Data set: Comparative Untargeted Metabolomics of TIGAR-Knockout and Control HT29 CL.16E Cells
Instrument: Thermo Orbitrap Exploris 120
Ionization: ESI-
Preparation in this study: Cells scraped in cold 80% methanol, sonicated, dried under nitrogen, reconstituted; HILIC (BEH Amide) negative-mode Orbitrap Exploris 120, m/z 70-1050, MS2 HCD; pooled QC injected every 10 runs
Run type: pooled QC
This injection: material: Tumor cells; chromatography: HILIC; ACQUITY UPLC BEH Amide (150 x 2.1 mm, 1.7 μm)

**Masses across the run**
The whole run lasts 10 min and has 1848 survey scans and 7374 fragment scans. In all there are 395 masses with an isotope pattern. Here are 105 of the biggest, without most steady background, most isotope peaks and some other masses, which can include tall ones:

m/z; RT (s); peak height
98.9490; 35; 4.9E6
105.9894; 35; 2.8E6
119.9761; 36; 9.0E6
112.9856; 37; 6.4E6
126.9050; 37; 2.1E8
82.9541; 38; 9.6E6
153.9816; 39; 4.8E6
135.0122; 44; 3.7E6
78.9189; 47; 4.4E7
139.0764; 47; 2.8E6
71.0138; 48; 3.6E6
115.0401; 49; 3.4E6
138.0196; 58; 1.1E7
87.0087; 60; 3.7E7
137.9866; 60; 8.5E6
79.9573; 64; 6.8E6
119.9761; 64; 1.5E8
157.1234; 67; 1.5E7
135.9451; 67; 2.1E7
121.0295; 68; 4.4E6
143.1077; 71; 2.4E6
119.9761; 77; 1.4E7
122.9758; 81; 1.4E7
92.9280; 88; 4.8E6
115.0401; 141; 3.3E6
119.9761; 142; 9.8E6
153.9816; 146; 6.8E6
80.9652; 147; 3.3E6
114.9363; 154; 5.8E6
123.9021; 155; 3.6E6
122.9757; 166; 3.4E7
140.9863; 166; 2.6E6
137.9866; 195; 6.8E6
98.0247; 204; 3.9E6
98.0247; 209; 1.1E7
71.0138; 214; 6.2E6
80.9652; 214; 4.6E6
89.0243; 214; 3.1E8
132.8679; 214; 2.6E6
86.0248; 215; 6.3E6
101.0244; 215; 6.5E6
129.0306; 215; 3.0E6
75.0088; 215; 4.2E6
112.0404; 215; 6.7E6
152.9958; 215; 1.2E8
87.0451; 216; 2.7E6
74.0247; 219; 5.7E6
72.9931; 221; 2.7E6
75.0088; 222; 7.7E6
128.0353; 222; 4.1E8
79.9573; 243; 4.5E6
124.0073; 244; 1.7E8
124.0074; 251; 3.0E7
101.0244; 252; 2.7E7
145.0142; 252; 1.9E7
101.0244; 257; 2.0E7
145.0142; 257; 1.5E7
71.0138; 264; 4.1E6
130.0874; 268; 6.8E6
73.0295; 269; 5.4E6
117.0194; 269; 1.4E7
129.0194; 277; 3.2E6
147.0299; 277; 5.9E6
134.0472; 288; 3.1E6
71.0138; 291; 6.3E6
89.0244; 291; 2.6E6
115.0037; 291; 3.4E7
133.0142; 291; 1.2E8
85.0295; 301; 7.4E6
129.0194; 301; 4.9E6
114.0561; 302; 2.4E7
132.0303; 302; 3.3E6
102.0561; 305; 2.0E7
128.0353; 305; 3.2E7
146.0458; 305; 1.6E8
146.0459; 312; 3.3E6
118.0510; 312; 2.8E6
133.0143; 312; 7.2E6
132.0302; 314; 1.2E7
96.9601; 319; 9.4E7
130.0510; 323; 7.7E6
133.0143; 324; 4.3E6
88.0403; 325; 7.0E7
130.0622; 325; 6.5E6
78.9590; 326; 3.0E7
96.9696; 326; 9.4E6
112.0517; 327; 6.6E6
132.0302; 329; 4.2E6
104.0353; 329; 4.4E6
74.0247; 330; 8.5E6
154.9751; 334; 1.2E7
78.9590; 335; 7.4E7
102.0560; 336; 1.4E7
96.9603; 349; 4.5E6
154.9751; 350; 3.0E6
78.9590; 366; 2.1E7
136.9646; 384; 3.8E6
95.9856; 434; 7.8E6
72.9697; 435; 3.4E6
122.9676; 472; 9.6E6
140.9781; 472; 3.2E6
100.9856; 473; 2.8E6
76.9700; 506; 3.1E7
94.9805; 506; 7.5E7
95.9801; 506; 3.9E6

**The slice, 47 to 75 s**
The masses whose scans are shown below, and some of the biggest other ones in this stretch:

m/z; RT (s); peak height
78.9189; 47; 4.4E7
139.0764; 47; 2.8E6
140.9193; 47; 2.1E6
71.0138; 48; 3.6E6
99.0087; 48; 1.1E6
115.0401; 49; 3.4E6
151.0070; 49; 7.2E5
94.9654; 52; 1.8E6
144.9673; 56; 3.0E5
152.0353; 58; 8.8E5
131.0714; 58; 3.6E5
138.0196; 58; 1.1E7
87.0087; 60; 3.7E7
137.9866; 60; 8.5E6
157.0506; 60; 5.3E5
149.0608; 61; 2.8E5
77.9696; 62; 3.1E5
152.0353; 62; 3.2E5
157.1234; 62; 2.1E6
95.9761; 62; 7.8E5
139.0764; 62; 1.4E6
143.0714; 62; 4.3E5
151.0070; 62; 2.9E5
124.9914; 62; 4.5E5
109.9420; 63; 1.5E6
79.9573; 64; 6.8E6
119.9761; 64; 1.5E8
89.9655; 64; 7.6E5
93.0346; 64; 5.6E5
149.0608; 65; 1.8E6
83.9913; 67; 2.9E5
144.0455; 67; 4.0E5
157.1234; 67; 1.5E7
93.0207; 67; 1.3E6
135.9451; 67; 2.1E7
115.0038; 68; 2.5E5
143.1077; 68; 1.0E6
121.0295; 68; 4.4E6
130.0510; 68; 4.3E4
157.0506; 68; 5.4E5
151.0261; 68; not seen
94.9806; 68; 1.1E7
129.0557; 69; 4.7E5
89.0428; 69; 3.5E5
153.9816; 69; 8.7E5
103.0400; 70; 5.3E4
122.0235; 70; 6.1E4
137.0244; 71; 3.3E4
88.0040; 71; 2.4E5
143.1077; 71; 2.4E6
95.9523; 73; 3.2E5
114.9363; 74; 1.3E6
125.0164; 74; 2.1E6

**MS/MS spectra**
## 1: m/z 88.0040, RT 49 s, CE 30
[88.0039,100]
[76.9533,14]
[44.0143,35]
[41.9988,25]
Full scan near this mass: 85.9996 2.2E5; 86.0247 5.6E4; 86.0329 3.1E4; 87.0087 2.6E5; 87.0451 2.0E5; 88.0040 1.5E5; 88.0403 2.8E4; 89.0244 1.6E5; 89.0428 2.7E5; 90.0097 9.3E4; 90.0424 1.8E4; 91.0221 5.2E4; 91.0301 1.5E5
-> Composition C2H2NO3-; not identified further. Estimated probability 1.00.
Peaks:
- 41.9988 = CNO- (CH2O2 lost)
- 44.0143 = CH2NO- (CO2 lost)
- 88.0039 = C2H2NO3- (precursor)

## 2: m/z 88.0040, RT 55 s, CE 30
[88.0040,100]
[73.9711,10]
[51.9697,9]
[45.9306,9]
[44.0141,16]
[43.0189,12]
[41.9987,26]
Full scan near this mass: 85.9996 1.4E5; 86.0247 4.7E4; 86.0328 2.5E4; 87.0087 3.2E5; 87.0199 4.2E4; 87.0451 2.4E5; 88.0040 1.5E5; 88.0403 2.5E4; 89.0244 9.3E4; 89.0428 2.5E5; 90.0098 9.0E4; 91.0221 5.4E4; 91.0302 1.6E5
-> Composition C2H2NO3-; not identified further. Estimated probability 0.99.
Peaks:
- 41.9987 = CNO- (CH2O2 lost)
- 44.0141 = CH2NO- (CO2 lost)
- 88.0040 = C2H2NO3- (precursor)

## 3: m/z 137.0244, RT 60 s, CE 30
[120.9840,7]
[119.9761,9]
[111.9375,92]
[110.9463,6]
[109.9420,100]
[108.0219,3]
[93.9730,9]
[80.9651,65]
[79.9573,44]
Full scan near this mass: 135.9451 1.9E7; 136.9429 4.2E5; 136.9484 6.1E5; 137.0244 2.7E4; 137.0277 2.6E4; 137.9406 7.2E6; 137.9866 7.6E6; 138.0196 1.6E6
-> Tentative composition C7H5O3-. Some main peaks are unassigned, so the spectrum may be mixed. The spectrum may be mixed.

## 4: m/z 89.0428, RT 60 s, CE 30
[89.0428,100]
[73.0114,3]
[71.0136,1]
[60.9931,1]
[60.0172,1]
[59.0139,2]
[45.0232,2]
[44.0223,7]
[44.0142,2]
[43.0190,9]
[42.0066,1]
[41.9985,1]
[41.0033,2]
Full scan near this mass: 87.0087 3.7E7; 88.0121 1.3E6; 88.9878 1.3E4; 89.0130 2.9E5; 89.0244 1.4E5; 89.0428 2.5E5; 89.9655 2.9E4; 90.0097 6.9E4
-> Tentative composition C4H9S-. The spectrum may be mixed.

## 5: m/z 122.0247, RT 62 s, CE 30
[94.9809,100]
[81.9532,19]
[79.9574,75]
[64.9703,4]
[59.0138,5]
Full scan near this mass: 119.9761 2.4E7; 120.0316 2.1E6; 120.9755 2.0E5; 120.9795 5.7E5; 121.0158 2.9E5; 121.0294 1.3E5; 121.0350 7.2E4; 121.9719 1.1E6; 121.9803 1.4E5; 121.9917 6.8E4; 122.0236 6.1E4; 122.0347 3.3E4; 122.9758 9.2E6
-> Tentative composition C6H4NO2-. Some main peaks are unassigned, so the spectrum may be mixed. The spectrum may be mixed.

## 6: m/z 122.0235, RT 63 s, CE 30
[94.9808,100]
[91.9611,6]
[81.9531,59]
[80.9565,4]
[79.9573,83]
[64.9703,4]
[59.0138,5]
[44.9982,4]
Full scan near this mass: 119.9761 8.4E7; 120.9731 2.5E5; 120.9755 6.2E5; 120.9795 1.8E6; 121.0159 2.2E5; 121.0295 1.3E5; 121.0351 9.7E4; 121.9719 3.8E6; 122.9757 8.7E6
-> Likely inorganic or metal-containing ion. Estimated probability 0.80. The spectrum may be mixed.

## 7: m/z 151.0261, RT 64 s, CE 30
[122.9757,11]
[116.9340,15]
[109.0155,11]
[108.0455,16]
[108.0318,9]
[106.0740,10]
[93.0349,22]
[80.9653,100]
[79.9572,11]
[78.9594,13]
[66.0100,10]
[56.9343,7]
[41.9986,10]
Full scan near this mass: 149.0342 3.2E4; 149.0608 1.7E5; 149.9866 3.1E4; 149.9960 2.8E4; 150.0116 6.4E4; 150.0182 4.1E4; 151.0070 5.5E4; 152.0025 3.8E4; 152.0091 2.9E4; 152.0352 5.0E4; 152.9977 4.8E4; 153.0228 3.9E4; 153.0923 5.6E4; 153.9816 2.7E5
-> Ion C5H3N4O2-, likely [M-H]- of C5H4N4O2; structure open. Some main peaks are unassigned, so the spectrum may be mixed.

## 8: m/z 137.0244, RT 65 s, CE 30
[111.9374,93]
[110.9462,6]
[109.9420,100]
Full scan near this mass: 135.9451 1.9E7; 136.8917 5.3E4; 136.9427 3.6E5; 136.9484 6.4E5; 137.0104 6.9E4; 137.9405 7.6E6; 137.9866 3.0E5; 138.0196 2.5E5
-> Ion C7H5O3-, likely [M-H]- of C7H6O3; structure open. Some main peaks are unassigned, so the spectrum may be mixed.

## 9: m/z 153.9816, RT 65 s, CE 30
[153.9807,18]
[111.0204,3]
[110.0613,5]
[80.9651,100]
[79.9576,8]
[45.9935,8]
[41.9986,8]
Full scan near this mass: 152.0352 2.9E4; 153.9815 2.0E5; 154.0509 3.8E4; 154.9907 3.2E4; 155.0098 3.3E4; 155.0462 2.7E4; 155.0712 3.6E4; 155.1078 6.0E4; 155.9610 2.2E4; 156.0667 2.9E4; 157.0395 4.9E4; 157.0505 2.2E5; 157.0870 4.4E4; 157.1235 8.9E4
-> Ion C2H4NO5S-, likely [M-H]- of C2H5NO5S; structure open. Estimated probability 0.99. Class: Organic sulfonic acids and derivatives.
Ranked candidates for C2H5NO5S [M-H]-:
- 2-nitroethanesulfonic acid, O=[N+]([O-])CCS(=O)(=O)O, p=57%
- not listed, p=43%
Peaks:
- 41.9986 = CNO-
- 80.9651 = HO3S- (C2H3NO2 lost)
- 153.9807 = C2H4NO5S- (precursor)

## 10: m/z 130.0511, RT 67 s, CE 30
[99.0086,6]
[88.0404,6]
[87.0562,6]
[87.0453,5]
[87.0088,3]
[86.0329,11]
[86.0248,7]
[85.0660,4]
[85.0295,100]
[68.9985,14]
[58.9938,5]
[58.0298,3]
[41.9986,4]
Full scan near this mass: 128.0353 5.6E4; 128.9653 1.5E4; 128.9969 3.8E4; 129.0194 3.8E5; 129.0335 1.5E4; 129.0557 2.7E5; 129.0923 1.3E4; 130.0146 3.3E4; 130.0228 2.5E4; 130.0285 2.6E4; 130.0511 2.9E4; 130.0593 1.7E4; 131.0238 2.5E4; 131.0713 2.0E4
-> Composition C5H8NO3-; not identified further. Estimated probability 1.00.
Peaks:
- 68.9985 = C3HO2- (C2H7NO lost)
- 85.0295 = C4H5O2- (CH3NO lost)
- 86.0248 = C3H4NO2- (C2H4O lost)
- 87.0453 = C4H7O2- (HNCO lost)
- 88.0404 = C3H6NO2- (C2H2O lost)
- 99.0086 = C4H3O3- (CH5N lost)

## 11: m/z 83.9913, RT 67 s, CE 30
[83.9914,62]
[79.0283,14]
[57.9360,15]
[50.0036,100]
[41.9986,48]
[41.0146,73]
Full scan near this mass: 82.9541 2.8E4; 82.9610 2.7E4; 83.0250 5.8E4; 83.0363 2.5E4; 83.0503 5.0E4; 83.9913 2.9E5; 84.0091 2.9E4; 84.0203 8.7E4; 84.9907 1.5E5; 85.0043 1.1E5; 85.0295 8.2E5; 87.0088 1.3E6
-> Tentative composition C3H2NS-.

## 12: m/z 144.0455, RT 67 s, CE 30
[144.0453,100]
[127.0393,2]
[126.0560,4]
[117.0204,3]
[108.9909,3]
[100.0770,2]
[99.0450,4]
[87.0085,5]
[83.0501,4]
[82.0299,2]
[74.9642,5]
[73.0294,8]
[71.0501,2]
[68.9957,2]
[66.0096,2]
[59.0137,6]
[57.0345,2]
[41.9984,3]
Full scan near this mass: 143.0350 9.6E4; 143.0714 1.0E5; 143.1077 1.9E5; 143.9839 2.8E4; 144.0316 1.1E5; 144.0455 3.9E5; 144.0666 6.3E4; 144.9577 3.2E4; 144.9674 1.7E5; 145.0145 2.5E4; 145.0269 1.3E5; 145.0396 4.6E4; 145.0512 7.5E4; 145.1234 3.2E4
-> Tentative composition C9H6NO-.

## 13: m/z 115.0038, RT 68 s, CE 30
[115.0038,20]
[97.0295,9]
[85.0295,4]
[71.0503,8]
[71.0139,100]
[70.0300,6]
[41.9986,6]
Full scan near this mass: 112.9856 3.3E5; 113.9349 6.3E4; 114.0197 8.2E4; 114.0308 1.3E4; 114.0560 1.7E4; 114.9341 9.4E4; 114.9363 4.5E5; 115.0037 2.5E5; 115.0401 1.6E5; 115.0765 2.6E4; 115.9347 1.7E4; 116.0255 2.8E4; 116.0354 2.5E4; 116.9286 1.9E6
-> Composition C4H3O4-; not identified further. Estimated probability 1.00.
Peaks:
- 71.0139 = C3H3O2- (CO2 lost)
- 115.0038 = C4H3O4- (precursor)

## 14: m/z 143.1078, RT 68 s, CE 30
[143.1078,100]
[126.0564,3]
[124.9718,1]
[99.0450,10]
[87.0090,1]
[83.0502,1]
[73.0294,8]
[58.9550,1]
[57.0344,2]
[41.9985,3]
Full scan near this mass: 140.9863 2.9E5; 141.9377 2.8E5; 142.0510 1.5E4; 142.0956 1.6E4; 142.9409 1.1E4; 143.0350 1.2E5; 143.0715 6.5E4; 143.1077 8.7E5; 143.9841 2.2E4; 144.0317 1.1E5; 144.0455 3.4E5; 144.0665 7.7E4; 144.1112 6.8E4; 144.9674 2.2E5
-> Ion C8H15O2-, likely [M-H]- of C8H16O2; structure open. Estimated probability 0.97.
Peaks:
- 57.0344 = C3H5O- (C5H10O lost)
- 73.0294 = C3H5O2- (C5H10 lost)
- 83.0502 = C5H7O- (C3H8O lost)
- 99.0450 = C5H7O2- (C3H8 lost)
- 143.1078 = C8H15O2- (precursor)

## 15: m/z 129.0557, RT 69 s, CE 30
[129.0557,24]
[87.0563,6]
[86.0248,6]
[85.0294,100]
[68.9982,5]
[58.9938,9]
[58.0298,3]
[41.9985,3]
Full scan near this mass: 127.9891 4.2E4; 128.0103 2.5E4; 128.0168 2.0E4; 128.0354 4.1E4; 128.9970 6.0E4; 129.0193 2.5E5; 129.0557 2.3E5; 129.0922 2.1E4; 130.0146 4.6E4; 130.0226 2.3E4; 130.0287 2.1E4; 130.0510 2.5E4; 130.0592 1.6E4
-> Composition C6H9O3-; not identified further. Estimated probability 1.00.
Peaks:
- 68.9982 = C3HO2- (C3H8O lost)
- 85.0294 = C4H5O2- (C2H4O lost)
- 129.0557 = C6H9O3- (precursor)

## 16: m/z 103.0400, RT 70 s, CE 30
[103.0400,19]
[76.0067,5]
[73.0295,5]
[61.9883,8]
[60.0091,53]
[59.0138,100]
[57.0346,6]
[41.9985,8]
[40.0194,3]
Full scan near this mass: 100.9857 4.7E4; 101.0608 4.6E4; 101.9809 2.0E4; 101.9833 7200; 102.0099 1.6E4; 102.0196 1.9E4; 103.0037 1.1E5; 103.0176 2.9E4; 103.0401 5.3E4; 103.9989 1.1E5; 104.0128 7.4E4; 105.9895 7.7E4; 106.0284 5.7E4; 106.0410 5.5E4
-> Composition C4H7O3-; not identified further. Estimated probability 1.00.
Peaks:
- 57.0346 = C3H5O- (CH2O2 lost)
- 59.0138 = C2H3O2- (C2H4O lost)
- 73.0295 = C3H5O2- (CH2O lost)
- 103.0400 = C4H7O3- (precursor)

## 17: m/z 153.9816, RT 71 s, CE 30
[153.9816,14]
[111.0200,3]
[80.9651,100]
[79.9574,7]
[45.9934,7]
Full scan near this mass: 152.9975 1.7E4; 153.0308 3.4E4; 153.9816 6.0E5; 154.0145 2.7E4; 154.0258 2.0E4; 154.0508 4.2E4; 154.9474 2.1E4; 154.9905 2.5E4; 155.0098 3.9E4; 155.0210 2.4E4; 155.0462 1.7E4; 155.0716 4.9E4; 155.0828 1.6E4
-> Ion C2H4NO5S-, likely [M-H]- of C2H5NO5S; structure open. Estimated probability 0.99. Class: Organic sulfonic acids and derivatives.
Ranked candidates for C2H5NO5S [M-H]-:
- 2-nitroethanesulfonic acid, O=[N+]([O-])CCS(=O)(=O)O, p=57%
- not listed, p=43%
Peaks:
- 80.9651 = HO3S- (C2H3NO2 lost)
- 153.9816 = C2H4NO5S- (precursor)

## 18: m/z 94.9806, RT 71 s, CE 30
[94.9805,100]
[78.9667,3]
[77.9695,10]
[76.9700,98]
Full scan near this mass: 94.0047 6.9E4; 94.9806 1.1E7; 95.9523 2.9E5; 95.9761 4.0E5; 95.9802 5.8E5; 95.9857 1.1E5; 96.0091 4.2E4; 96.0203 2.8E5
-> Likely inorganic or metal-containing ion. Estimated probability 0.80.

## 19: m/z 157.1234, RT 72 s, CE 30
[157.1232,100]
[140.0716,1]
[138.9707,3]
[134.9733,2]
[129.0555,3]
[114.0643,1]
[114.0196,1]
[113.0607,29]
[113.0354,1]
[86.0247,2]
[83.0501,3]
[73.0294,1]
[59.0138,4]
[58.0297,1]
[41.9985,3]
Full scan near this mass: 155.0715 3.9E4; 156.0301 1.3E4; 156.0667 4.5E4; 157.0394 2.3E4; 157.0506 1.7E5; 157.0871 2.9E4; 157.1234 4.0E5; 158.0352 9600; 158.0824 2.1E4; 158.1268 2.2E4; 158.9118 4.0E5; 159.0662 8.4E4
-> Ion C9H17O2-, likely [M-H]- of C9H18O2; structure open. Estimated probability 0.98.
Peaks:
- 59.0138 = C2H3O2- (C7H14 lost)
- 83.0501 = C5H7O- (C4H10O lost)
- 113.0607 = C6H9O2- (C3H8 lost)
- 157.1232 = C9H17O2- (precursor)

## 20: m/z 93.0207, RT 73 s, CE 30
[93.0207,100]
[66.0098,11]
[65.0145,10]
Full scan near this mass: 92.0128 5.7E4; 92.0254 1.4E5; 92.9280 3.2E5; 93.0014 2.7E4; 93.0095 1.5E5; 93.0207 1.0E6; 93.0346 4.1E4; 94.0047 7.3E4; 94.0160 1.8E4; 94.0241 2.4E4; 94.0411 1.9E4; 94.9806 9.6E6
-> Ion C3HN4-, likely [M-H]- of C3H2N4; structure open. Estimated probability 0.92.

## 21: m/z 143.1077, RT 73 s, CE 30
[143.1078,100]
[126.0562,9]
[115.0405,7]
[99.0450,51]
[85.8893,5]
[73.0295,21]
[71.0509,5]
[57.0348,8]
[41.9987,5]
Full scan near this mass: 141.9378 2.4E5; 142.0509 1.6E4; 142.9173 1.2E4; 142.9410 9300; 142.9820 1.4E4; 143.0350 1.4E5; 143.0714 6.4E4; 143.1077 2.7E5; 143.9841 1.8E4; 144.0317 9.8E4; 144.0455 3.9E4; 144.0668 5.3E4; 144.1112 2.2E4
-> Ion C8H15O2-, likely [M-H]- of C8H16O2; structure open. Estimated probability 0.96.
Peaks:
- 57.0348 = C3H5O- (C5H10O lost)
- 71.0509 = C4H7O- (C4H8O lost)
- 73.0295 = C3H5O2- (C5H10 lost)
- 99.0450 = C5H7O2- (C3H8 lost)
- 143.1078 = C8H15O2- (precursor)

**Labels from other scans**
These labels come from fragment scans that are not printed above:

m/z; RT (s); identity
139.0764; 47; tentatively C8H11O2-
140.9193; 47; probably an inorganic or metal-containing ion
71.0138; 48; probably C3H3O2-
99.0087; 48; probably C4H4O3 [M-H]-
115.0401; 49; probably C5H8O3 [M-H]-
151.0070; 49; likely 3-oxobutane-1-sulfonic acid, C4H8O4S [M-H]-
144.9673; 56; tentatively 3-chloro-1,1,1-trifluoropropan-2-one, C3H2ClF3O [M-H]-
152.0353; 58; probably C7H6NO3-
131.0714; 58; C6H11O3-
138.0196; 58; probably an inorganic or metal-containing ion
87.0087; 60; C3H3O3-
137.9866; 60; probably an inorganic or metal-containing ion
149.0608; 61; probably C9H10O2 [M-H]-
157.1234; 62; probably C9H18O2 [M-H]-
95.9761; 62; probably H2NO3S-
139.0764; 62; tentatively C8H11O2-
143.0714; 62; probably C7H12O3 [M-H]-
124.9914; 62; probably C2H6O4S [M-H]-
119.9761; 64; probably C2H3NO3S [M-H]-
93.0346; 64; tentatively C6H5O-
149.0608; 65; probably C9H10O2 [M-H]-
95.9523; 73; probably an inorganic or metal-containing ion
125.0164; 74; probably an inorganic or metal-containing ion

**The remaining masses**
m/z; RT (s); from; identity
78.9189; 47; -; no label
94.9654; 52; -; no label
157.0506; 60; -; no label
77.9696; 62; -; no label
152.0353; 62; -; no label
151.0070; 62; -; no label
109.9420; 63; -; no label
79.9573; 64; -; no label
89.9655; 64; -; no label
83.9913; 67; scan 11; tentatively C3H2NS-
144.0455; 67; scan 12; tentatively C9H6NO-
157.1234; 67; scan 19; probably C9H18O2 [M-H]-
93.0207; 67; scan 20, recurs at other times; probably C3H2N4 [M-H]- (perhaps background, or a peak's tail)
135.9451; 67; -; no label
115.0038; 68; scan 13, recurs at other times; C4H3O4- (perhaps background, or a peak's tail)
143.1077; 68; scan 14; probably C8H16O2 [M-H]-
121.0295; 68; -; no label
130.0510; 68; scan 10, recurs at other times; C5H8NO3- (perhaps background, or a peak's tail)
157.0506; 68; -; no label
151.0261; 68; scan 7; probably C5H4N4O2 [M-H]- (the spectrum may be mixed) (not in the survey scan, so doubtful)
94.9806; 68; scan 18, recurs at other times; probably an inorganic or metal-containing ion (perhaps background, or a peak's tail)
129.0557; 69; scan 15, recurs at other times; C6H9O3- (perhaps background, or a peak's tail)
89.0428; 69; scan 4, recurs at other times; tentatively C4H9S- (the spectrum may be mixed) (perhaps background, or a peak's tail)
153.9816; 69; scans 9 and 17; probably C2H5NO5S [M-H]-
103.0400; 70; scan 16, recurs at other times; C4H7O3- (perhaps background, or a peak's tail)
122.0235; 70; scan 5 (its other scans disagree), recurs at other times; tentatively C6H4NO2- (the spectrum may be mixed) (perhaps background, or a peak's tail)
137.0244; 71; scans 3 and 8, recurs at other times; probably C7H6O3 [M-H]- (the spectrum may be mixed) (perhaps background, or a peak's tail)
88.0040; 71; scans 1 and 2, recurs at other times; C2H2NO3- (perhaps background, or a peak's tail)
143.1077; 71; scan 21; probably C8H16O2 [M-H]-
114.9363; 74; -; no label